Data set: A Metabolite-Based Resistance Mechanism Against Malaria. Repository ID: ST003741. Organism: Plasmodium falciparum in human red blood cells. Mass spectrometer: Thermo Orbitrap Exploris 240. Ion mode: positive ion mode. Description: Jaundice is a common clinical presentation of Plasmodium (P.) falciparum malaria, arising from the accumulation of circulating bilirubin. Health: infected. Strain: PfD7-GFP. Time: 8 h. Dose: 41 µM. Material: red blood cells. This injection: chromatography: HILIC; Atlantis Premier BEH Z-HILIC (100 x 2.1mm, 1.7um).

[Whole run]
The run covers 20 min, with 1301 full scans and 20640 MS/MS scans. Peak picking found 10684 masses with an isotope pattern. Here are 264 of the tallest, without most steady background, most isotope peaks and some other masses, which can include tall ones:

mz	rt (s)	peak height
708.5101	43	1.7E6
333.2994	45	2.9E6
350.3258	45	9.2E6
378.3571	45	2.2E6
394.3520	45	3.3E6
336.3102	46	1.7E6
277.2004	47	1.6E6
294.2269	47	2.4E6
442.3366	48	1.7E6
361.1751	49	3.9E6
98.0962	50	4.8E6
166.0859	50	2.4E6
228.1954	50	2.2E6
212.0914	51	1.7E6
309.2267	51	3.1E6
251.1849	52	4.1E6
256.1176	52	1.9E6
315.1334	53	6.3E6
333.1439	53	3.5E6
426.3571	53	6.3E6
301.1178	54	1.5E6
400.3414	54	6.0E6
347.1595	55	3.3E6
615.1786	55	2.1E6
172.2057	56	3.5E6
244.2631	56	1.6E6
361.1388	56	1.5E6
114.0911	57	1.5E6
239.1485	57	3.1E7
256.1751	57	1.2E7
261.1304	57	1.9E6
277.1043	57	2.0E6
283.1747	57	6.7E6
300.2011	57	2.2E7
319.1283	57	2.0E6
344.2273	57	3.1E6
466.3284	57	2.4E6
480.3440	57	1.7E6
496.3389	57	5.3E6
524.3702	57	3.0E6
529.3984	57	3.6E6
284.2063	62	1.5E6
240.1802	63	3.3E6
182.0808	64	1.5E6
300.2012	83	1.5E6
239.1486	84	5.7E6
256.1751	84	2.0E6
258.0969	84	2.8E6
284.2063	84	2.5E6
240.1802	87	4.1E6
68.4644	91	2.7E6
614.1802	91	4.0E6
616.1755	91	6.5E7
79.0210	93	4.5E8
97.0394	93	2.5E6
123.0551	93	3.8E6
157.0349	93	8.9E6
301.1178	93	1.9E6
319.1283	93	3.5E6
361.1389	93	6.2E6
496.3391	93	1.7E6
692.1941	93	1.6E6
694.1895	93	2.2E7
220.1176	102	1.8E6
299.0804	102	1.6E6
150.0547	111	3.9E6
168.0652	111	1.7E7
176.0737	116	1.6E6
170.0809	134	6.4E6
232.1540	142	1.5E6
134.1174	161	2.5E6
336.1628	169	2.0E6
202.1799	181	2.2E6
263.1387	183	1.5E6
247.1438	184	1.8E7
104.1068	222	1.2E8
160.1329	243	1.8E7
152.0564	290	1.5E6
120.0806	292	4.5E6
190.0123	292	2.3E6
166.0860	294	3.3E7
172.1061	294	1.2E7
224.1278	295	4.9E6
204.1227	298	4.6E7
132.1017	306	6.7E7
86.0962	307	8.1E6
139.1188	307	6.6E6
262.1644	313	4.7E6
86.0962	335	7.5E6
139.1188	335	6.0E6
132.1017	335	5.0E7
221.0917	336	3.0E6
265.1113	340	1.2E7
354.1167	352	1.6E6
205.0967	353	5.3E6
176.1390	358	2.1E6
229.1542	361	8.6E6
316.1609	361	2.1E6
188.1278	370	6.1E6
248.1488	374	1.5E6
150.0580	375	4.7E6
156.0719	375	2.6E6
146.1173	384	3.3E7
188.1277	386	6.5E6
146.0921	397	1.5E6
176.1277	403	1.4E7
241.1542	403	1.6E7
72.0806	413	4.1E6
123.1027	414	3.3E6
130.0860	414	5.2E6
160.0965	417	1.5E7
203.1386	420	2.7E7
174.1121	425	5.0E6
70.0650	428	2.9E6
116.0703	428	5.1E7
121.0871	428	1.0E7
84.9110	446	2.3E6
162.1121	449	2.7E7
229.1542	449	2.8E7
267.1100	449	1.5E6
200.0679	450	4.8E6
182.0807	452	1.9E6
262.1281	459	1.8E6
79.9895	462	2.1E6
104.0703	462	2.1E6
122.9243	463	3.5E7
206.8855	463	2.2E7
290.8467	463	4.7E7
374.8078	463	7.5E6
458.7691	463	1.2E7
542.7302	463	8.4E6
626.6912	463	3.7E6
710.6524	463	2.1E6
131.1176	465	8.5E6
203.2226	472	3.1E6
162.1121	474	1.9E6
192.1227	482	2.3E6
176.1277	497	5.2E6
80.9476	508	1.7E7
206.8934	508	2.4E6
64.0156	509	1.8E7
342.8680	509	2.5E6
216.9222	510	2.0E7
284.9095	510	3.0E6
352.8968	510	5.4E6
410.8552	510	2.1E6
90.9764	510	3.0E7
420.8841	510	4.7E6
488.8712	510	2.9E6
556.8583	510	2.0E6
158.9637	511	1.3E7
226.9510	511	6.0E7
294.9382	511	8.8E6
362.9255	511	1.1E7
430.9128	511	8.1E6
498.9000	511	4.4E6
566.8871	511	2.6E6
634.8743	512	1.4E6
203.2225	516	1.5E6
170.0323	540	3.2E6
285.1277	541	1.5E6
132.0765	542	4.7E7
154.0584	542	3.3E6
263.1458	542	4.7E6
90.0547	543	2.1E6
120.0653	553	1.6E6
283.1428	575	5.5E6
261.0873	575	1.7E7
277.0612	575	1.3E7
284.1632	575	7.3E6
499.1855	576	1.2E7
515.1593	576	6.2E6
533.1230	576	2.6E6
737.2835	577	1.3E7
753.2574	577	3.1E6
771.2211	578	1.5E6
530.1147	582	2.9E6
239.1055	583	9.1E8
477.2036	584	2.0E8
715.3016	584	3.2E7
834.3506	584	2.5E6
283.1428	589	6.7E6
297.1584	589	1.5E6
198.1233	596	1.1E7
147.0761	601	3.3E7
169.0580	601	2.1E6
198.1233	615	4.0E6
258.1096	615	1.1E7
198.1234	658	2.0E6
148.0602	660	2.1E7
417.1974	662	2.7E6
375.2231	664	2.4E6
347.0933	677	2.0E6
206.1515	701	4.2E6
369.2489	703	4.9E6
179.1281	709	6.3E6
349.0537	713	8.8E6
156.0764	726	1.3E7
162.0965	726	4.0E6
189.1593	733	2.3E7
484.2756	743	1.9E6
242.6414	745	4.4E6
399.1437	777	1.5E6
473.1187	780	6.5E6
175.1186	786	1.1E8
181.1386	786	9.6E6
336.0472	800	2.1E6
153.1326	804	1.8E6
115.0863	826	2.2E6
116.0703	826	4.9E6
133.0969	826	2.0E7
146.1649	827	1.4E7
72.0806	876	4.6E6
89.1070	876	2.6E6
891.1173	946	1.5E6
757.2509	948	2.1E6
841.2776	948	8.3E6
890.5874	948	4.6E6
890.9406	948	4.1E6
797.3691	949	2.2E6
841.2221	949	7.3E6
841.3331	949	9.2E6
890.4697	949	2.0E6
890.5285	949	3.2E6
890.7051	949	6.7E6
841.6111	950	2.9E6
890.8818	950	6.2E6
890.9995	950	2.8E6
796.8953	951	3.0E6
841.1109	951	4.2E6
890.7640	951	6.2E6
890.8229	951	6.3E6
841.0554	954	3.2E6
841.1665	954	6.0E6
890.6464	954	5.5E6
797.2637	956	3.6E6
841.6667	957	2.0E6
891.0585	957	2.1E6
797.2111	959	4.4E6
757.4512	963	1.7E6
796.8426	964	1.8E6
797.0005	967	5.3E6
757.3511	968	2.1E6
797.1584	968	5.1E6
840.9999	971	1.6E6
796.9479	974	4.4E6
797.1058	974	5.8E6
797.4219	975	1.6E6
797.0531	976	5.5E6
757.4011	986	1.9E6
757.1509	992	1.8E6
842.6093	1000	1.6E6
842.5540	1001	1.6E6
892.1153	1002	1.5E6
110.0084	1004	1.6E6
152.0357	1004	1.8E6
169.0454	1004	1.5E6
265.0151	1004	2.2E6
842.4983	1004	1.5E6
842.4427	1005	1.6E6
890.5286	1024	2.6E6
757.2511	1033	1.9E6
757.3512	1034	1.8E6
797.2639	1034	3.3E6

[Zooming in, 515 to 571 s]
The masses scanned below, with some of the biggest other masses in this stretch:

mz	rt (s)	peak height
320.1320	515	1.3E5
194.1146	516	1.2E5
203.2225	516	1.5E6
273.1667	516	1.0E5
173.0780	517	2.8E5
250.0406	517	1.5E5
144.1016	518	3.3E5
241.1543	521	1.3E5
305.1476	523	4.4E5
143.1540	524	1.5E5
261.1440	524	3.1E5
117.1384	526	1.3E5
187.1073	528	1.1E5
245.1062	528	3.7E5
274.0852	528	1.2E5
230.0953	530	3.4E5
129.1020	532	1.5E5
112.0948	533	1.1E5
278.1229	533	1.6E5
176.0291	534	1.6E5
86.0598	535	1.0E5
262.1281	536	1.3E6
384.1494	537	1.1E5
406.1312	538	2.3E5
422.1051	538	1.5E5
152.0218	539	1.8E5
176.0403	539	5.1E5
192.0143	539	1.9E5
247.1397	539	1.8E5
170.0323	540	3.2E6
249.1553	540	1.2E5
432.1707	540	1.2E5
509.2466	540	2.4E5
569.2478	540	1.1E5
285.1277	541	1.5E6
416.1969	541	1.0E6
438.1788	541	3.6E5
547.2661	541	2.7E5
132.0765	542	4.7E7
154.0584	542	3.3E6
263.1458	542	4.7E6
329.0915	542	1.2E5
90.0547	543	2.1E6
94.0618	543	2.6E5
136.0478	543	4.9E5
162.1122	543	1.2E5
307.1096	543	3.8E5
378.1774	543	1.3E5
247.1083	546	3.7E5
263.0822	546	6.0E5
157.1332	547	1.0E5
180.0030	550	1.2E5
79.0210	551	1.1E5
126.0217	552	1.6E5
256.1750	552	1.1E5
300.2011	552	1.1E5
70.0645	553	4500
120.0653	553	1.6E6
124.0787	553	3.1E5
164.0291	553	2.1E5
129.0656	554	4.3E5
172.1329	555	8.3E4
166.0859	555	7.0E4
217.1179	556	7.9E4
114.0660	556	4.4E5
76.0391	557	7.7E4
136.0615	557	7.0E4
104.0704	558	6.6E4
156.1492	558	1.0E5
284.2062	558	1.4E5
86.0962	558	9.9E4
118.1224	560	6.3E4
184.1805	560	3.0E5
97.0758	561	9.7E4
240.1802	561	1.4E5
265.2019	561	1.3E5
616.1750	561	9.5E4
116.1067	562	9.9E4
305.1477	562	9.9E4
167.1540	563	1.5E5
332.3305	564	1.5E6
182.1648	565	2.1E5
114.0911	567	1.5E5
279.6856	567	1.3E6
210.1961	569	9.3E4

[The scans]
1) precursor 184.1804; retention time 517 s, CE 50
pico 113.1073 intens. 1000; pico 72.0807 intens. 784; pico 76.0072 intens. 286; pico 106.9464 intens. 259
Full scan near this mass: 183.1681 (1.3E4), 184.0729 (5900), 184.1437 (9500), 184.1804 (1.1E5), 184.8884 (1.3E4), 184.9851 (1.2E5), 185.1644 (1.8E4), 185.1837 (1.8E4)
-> C10H22N3+; most likely C10H21N3 as [M+H]+. No structure assigned.
Fragment ions: 113.1073: C6H13N2+ | 72.0807: C4H10N+

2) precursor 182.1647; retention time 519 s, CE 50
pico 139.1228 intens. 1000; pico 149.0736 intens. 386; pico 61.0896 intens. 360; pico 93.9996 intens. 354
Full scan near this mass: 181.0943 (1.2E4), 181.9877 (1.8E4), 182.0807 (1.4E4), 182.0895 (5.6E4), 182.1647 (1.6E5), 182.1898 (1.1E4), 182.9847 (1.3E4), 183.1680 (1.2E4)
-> Ion formula C10H20N3+; adduct and structure open. A better scan would help confirm this. Some main peaks are unassigned, so the spectrum may be mixed.

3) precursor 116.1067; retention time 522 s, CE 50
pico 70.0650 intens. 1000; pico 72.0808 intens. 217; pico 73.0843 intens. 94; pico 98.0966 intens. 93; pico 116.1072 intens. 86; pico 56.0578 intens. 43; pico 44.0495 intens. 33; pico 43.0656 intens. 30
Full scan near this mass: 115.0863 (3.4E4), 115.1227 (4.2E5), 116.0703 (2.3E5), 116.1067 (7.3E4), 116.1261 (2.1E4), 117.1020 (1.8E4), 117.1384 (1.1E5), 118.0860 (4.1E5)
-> Ion formula C6H14NO+; adduct and structure open.
Fragment ions: 116.1072: C6H14NO+ precursor | 98.0966: C6H12N+ | 72.0808: C4H10N+ | 70.0650: C4H8N+

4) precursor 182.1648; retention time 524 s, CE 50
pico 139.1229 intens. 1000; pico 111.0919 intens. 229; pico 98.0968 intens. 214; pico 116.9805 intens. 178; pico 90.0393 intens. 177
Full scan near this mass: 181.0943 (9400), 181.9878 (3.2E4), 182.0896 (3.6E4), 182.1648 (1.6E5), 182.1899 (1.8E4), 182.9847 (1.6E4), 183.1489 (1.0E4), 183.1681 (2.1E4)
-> C10H20N3+; most likely C10H19N3 as [M+H]+. No structure assigned.
Ranked candidates for C10H19N3 [M+H]+: 2-(4,5-diethyl-2-methylimidazol-1-yl)ethanamine, CCc1nc(C)n(CCN)c1CC (10%) | not listed (90%)
Fragment ions: 139.1229: C8H15N2+ | 111.0919: C6H11N2+ | 98.0968: C6H12N+

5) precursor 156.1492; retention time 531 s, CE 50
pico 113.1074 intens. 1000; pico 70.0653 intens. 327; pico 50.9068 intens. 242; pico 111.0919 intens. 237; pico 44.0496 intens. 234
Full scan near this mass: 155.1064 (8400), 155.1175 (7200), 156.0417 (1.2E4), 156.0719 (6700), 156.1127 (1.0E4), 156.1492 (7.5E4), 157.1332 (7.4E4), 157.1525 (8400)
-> C8H18N3+; most likely C8H17N3 as [M+H]+. No structure assigned.
Ranked candidates for C8H17N3 [M+H]+: 1-[2-(aziridin-1-yl)ethyl]piperazine, C1CN(CCN2CC2)CCN1 (35%) | not listed (65%)
Fragment ions: 113.1074: C6H13N2+ | 111.0919: C6H11N2+ | 70.0653: C4H8N+ | 44.0496: C2H6N+

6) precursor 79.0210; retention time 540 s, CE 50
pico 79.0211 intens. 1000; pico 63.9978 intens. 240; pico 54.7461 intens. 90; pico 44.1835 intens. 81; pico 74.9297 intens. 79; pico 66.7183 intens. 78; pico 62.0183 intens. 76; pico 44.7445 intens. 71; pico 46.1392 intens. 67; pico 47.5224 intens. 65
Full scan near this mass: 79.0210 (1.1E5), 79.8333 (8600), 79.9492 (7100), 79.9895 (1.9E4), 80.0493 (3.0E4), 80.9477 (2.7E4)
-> C2H7OS+; most likely C2H6OS as [M+H]+. No structure assigned.

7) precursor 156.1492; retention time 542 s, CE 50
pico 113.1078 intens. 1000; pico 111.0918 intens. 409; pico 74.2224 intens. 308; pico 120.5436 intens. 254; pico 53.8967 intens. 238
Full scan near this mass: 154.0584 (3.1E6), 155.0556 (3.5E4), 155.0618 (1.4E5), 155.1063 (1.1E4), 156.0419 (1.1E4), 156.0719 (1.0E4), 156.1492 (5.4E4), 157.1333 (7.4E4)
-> C8H18N3+; most likely C8H17N3 as [M+H]+. No structure assigned.
Ranked candidates for C8H17N3 [M+H]+: 1-Ethyl-3-(3-dimethylaminopropyl)carbodiimide, CCN=C=NCCCN(C)C (44%) | 2-(2-propyl-4,5-dihydroimidazol-1-yl)ethanamine, CCCC1=NCCN1CCN (4%) | 1,5-diazabicyclo[3.3.1]nonan-3-ylmethanamine, NCC1CN2CCCN(C1)C2 (3%) | not listed (49%)
Fragment ions: 113.1078: C6H13N2+ | 111.0918: C6H11N2+

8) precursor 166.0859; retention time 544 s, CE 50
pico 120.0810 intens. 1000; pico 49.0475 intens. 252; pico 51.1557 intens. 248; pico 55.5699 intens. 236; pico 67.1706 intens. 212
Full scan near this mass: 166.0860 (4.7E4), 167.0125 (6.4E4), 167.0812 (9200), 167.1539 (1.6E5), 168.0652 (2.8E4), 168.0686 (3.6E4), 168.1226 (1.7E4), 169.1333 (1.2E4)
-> C9H12NO2+; most likely C9H11NO2 as [M+H]+. No structure assigned. A better scan would help confirm this.
Ranked candidates for C9H11NO2 [M+H]+: Phenylalanine, NC(Cc1ccccc1)C(=O)O (33%) | not listed (67%)
Fragment ions: 120.0810: C8H10N+

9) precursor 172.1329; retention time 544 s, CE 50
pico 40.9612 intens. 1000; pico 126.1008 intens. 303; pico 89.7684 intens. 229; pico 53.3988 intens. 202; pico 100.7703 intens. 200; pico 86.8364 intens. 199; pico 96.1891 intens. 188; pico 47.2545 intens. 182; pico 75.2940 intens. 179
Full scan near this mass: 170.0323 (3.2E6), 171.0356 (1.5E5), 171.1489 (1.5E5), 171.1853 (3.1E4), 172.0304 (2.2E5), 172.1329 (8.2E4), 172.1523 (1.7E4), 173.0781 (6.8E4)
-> Ion formula probably C9H18NO2+. Some main peaks are unassigned, so the spectrum may be mixed. The spectrum may be mixed.

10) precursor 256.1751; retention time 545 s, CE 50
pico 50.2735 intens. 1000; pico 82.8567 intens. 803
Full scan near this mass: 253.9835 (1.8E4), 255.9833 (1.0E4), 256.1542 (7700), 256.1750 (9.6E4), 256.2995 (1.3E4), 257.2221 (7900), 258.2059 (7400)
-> Ion formula C10H26NO6+; adduct and structure open. This ion alone may not settle the call. Some main peaks are unassigned, so the spectrum may be mixed.

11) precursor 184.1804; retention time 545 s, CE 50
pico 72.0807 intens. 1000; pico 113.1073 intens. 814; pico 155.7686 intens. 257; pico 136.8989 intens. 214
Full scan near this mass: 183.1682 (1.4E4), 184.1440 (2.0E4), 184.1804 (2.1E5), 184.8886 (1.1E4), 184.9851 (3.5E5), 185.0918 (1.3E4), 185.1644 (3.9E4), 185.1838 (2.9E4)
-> C10H22N3+; most likely C10H21N3 as [M+H]+. No structure assigned.
Fragment ions: 113.1073: C6H13N2+ | 72.0807: C4H10N+

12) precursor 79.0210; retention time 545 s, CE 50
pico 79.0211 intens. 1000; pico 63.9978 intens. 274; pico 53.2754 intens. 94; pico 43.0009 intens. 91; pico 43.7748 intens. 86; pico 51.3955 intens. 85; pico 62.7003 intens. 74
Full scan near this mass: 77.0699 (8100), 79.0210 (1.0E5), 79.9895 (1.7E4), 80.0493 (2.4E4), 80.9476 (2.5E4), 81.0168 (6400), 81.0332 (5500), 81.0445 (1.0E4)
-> Ion formula C2H7OS+; adduct and structure open. A better scan would help confirm this.

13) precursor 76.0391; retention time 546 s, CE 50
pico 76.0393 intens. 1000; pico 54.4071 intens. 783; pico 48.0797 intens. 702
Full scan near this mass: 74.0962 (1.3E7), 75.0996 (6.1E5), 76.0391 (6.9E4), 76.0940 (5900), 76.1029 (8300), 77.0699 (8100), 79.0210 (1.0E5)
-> Ion formula probably C2H6NO2+. A better scan would help confirm this.

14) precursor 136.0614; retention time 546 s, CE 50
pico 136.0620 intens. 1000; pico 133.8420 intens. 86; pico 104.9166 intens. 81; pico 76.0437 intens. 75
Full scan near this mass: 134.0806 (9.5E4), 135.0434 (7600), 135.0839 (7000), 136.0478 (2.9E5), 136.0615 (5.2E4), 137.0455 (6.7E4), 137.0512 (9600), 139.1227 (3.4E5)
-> Ion formula probably C5H6N5+. The spectrum may be mixed.

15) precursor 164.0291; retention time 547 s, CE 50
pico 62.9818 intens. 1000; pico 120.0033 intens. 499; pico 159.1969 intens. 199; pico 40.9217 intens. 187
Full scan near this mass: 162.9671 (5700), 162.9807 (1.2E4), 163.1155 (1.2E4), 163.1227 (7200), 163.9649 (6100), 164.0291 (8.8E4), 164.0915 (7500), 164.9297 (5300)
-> Likely inorganic or metal-containing ion. A better scan would help confirm this.

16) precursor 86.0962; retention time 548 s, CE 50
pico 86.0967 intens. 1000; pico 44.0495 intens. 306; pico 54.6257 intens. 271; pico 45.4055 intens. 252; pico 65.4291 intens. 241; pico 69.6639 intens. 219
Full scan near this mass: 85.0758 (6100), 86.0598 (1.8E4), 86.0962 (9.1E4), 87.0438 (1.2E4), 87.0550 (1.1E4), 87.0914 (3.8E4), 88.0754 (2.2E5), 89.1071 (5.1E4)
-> Ion formula C5H12N+; adduct and structure open. A better scan would help confirm this.

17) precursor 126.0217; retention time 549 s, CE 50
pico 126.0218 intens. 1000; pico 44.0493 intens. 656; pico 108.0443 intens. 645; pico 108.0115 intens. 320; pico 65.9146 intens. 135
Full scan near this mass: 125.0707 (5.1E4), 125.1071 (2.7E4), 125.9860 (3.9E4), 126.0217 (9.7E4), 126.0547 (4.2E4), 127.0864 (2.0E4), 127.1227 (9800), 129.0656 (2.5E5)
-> C2H7NO3S, seen as [M+H]+; assigned to Taurine, NCCS(=O)(=O)O. Likely class: Organic sulfonic acids and derivatives.
Ranked candidates for C2H7NO3S [M+H]+: Taurine, NCCS(=O)(=O)O (95%) | not listed (5%)
Fragment ions: 126.0218: C2H8NO3S+ precursor | 108.0115: C2H6NO2S+ | 44.0493: C2H6N+

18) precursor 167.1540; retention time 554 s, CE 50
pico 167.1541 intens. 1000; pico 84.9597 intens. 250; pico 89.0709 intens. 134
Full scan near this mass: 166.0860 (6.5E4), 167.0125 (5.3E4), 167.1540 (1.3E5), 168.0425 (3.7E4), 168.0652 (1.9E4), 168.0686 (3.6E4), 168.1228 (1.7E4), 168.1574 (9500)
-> Ion formula probably C10H19N2+. A better scan would help confirm this.

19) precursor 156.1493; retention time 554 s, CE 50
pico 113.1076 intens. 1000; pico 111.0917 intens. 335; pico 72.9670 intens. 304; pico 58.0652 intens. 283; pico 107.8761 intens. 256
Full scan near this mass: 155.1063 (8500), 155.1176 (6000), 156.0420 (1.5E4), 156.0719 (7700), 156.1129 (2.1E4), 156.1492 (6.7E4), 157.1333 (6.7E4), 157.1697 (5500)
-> C8H18N3+; most likely C8H17N3 as [M+H]+. No structure assigned.
Ranked candidates for C8H17N3 [M+H]+: 1-Ethyl-3-(3-dimethylaminopropyl)carbodiimide, CCN=C=NCCCN(C)C (47%) | 1,4-dimethyl-3-propyl-5,6-dihydro-1,2,4-triazine, CCCC1=NN(C)CCN1C (5%) | not listed (48%)
Fragment ions: 113.1076: C6H13N2+ | 111.0917: C6H11N2+ | 58.0652: C3H8N+

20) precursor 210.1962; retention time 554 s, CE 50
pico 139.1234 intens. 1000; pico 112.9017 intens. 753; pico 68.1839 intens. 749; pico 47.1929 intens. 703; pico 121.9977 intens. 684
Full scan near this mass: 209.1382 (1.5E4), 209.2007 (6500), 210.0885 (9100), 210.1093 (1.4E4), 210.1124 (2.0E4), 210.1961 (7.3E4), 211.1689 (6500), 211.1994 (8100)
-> Ion formula probably C12H24N3+. A better scan would help confirm this. Some main peaks are unassigned, so the spectrum may be mixed.

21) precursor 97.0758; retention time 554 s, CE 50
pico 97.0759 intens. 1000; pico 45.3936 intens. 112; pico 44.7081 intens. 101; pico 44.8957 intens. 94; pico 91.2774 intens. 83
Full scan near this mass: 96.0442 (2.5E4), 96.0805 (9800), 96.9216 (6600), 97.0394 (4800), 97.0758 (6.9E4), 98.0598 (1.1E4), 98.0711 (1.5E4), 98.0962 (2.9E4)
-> Ion formula C5H9N2+; adduct and structure open. A better scan would help confirm this.

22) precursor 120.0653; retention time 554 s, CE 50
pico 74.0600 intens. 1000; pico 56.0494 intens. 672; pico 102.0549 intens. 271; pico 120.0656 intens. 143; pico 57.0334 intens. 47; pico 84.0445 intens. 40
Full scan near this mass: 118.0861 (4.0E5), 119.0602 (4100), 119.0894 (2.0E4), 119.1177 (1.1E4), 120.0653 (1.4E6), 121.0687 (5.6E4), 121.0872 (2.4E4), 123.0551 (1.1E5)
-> C4H10NO3+; most likely C4H9NO3 as [M+H]+. No structure assigned. Likely class: Carboxylic acids and derivatives.
Ranked candidates for C4H9NO3 [M+H]+: threonine, CC(O)C(N)C(=O)O (16%) | not listed (84%)
Fragment ions: 120.0656: C4H10NO3+ precursor | 102.0549: C4H8NO2+ | 74.0600: C3H8NO+ | 57.0334: C3H5O+ | 56.0494: C3H6N+

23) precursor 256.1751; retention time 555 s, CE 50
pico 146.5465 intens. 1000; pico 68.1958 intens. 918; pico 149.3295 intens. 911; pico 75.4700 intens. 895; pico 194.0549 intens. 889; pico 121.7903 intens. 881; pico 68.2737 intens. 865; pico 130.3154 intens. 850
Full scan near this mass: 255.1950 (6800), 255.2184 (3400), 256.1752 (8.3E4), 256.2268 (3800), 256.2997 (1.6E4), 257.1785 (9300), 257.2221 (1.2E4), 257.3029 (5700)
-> Ion formula probably C10H26NO6+. This ion alone may not settle the call. Some main peaks are unassigned, so the spectrum may be mixed.

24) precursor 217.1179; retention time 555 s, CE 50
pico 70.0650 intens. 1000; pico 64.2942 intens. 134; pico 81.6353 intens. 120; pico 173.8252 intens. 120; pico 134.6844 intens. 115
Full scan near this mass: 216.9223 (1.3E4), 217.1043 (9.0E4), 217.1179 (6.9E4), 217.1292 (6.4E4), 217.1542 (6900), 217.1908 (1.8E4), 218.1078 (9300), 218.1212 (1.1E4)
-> Ion formula C9H17N2O4+; adduct and structure open. Likely class: Carboxylic acids and derivatives. A better scan would help confirm this. The spectrum may be mixed.
Ranked candidates for C9H16N2O4 [M+H]+: 2,5-Bis(acetylamino)pentanoic acid, CC(=O)NCCCC(NC(C)=O)C(=O)O (27%) | not listed (73%)
Fragment ions: 70.0650: C4H8N+

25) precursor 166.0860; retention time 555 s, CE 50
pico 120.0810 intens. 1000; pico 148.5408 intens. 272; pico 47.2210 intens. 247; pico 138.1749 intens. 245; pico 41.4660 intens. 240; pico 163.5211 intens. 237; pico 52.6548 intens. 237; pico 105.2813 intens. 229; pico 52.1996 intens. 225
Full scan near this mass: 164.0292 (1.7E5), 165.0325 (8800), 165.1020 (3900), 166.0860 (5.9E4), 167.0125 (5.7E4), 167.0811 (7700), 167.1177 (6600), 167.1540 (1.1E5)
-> Ion formula C9H12NO2+; adduct and structure open. A better scan would help confirm this. Some main peaks are unassigned, so the spectrum may be mixed.

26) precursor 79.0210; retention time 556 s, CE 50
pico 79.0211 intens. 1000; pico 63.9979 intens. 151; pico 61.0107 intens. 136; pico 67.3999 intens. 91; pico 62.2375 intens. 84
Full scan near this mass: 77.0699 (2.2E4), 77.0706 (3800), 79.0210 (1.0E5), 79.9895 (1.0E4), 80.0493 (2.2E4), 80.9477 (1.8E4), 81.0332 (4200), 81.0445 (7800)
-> Likely Dimethyl sulfoxide, C[S+](C)[O-] (C2H6OS, [M+H]+).
Ranked candidates for C2H6OS [M+H]+: Dimethyl sulfoxide, C[S+](C)[O-] (89%) | not listed (11%)
Fragment ions: 79.0211: C2H7OS+ precursor | 61.0107: C2H5S+

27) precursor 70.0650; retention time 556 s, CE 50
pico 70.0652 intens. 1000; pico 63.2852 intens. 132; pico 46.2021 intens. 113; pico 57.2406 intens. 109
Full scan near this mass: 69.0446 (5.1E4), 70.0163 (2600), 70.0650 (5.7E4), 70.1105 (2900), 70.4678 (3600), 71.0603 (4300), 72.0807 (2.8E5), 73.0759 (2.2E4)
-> Ion formula C4H8N+; adduct and structure open. This ion alone may not settle the call.

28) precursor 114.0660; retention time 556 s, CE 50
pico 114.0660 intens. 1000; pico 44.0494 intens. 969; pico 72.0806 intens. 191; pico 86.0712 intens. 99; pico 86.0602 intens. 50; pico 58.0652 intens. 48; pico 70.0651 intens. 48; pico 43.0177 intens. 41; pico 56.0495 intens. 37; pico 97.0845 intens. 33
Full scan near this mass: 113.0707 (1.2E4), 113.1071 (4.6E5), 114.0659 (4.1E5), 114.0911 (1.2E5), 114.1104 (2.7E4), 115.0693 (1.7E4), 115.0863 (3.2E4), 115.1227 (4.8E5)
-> Likely Creatinine, CN1CC(=O)NC1=N (C4H7N3O, [M+H]+). Likely class: Carboxylic acids and derivatives.
Ranked candidates for C4H7N3O [M+H]+: Creatinine, CN1CC(=O)NC1=N (87%) | not listed (13%)
Fragment ions: 114.0660: C4H8N3O+ precursor | 86.0712: C3H8N3+ | 58.0652: C3H8N+ | 44.0494: C2H6N+ | 43.0177: C2H3O+

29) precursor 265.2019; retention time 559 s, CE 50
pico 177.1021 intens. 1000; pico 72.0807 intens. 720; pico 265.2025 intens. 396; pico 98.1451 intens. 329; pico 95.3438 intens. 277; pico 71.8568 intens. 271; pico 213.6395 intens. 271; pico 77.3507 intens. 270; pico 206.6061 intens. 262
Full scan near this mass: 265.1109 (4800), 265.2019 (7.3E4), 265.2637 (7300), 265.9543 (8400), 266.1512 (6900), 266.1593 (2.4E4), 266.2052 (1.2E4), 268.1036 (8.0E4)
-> Ion formula probably C14H25N4O+.
Fragment ions: 265.2025: C14H25N4O+ precursor | 177.1021: C10H13N2O+ | 72.0807: C4H10N+

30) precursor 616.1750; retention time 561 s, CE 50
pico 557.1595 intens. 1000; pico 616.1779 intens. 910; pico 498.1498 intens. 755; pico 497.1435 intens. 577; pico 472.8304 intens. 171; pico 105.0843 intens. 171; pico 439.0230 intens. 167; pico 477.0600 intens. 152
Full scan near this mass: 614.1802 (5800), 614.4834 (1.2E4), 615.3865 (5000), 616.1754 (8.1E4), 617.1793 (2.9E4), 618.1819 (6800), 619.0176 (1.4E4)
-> Ranked ion formulas (unconfirmed): C35H29F3NO4S+ 0.24.

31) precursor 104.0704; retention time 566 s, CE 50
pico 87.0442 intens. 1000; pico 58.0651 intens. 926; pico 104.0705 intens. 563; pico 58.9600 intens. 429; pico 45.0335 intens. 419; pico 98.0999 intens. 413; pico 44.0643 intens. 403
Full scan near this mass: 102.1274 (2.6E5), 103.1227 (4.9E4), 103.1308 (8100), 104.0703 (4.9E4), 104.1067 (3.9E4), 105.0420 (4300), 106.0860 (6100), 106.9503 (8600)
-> C4H10NO2+; most likely C4H9NO2 as [M+H]+. No structure assigned.
Ranked candidates for C4H9NO2 [M+H]+: gamma-Aminobutyric acid, NCCCC(=O)O (24%) | 3-aminoisobutanoic acid, CC(CN)C(=O)O (3%) | not listed (73%)
Fragment ions: 104.0705: C4H10NO2+ precursor | 87.0442: C4H7O2+ | 58.0651: C3H8N+ | 45.0335: C2H5O+

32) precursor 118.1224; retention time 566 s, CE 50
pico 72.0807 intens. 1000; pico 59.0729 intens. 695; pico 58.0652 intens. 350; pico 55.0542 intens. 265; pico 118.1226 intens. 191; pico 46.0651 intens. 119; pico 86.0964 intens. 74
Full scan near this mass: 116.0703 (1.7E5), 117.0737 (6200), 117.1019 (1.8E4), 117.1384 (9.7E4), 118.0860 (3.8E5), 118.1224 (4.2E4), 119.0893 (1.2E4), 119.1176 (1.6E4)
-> Ion formula C6H16NO+; adduct and structure open. Likely class: Organonitrogen compounds.
Ranked candidates for C6H16NO [M]+: 2-methylcholine, CC(O)C[N+](C)(C)C (10%) | not listed (90%)
Fragment ions: 118.1226: C6H16NO+ precursor | 86.0964: C5H12N+ | 72.0807: C4H10N+ | 58.0652: C3H8N+ | 55.0542: C4H7+ | 46.0651: C2H8N+

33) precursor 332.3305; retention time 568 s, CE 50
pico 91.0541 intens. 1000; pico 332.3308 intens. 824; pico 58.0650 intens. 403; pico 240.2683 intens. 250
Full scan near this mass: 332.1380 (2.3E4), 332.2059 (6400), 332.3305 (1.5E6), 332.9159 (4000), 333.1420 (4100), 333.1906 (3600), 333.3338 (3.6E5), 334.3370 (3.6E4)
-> Ion formula C23H42N+; adduct and structure open. Likely class: Benzene and substituted derivatives.
Fragment ions: 332.3308: C23H42N+ precursor | 240.2683: C16H34N+ | 91.0541: C7H7+ | 58.0650: C3H8N+

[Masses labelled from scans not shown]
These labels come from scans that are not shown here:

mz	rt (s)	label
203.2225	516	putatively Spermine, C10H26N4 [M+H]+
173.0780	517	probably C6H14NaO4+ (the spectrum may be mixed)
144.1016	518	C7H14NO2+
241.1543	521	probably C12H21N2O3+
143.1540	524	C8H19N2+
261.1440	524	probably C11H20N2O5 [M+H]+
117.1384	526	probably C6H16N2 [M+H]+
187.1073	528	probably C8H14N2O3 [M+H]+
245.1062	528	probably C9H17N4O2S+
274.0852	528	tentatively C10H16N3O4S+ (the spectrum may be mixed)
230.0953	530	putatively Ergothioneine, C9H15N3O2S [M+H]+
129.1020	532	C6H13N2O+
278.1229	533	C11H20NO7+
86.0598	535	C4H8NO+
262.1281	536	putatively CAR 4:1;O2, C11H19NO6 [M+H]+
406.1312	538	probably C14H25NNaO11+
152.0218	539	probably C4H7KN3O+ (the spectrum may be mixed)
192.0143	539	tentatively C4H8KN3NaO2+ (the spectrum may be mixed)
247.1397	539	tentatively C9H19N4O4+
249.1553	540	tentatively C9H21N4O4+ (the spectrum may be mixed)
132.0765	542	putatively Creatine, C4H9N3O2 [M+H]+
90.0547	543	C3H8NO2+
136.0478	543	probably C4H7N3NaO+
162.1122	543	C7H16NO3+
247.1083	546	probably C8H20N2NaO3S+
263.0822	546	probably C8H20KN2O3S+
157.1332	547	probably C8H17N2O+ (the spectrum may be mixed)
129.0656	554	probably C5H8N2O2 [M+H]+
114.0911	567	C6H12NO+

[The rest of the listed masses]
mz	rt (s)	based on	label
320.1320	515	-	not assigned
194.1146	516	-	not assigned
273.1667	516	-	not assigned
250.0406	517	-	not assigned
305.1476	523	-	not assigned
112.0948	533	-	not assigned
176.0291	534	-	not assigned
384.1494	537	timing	probably [M+H]+ of the molecule that gives 406.1312 (C14H25NO11)
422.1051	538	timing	probably [M+K]+ of the molecule that gives 406.1312 (C14H25NO11)
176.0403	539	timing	probably [M+2Na-H]+ of the molecule that gives 132.0765 (putatively Creatine)
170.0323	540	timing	probably [M+K]+ of the molecule that gives 132.0765 (putatively Creatine)
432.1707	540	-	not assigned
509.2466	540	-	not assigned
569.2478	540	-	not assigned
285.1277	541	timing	probably [2M+Na]+ of the molecule that gives 132.0765 (putatively Creatine)
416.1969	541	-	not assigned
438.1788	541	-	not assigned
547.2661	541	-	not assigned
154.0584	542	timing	probably [M+Na]+ of the molecule that gives 132.0765 (putatively Creatine)
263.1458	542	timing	probably [2M+H]+ of the molecule that gives 132.0765 (putatively Creatine)
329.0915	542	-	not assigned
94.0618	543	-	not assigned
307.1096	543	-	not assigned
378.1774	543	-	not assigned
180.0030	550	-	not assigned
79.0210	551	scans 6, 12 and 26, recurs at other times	likely Dimethyl sulfoxide, C2H6OS [M+H]+, usually a lab contaminant (perhaps background, or a peak's tail)
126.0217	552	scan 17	Taurine, C2H7NO3S [M+H]+
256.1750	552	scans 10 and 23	probably C10H26NO6+ (the spectrum may be mixed)
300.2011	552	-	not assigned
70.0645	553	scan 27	probably C4H8N+
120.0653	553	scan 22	probably C4H9NO3 [M+H]+
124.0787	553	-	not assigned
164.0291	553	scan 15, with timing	probably [M+2Na-H]+ of the molecule that gives 120.0653 (C4H9NO3)
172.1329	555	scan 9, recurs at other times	tentatively C9H18NO2+ (the spectrum may be mixed) (perhaps background, or a peak's tail)
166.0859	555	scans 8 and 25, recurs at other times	probably C9H11NO2 [M+H]+ (perhaps background, or a peak's tail)
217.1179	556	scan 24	probably C9H17N2O4+ (the spectrum may be mixed)
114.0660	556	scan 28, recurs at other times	likely Creatinine, C4H7N3O [M+H]+ (perhaps background, or a peak's tail)
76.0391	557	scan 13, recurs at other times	tentatively C2H6NO2+ (perhaps background, or a peak's tail)
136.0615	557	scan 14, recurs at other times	tentatively C5H6N5+ (the spectrum may be mixed) (perhaps background, or a peak's tail)
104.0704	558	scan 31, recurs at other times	probably C4H9NO2 [M+H]+ (perhaps background, or a peak's tail)
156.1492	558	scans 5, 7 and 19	probably C8H17N3 [M+H]+
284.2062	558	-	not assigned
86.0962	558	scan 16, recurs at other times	probably C5H12N+ (perhaps background, or a peak's tail)
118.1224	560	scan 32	C6H16NO+
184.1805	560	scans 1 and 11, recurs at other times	probably C10H21N3 [M+H]+ (perhaps background, or a peak's tail)
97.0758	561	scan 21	probably C5H9N2+
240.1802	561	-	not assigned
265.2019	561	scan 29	tentatively C14H25N4O+
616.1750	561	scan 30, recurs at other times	not assigned (perhaps background, or a peak's tail)
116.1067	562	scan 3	C6H14NO+
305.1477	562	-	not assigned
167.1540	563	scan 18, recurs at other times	tentatively C10H19N2+ (perhaps background, or a peak's tail)
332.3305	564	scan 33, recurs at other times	C23H42N+ (perhaps background, or a peak's tail)
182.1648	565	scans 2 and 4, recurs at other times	probably C10H19N3 [M+H]+ (perhaps background, or a peak's tail)
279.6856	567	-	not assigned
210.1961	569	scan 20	tentatively C12H24N3+ (the spectrum may be mixed)

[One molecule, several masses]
- At 538 s, 3 masses probably come from one molecule, C14H25NO11: 406.1312 [M+Na]+, 384.1494 [M+H]+ and 422.1051 [M+K]+.
- At 542 s, 6 masses probably come from one molecule, putatively Creatine (C4H9N3O2): 132.0765 [M+H]+, 154.0584 [M+Na]+, 170.0323 [M+K]+, 176.0403 [M+2Na-H]+, 263.1458 [2M+H]+ and 285.1277 [2M+Na]+.
- At 553 s, 2 masses probably come from one molecule, C4H9NO3: 120.0653 [M+H]+ and 164.0291 [M+2Na-H]+.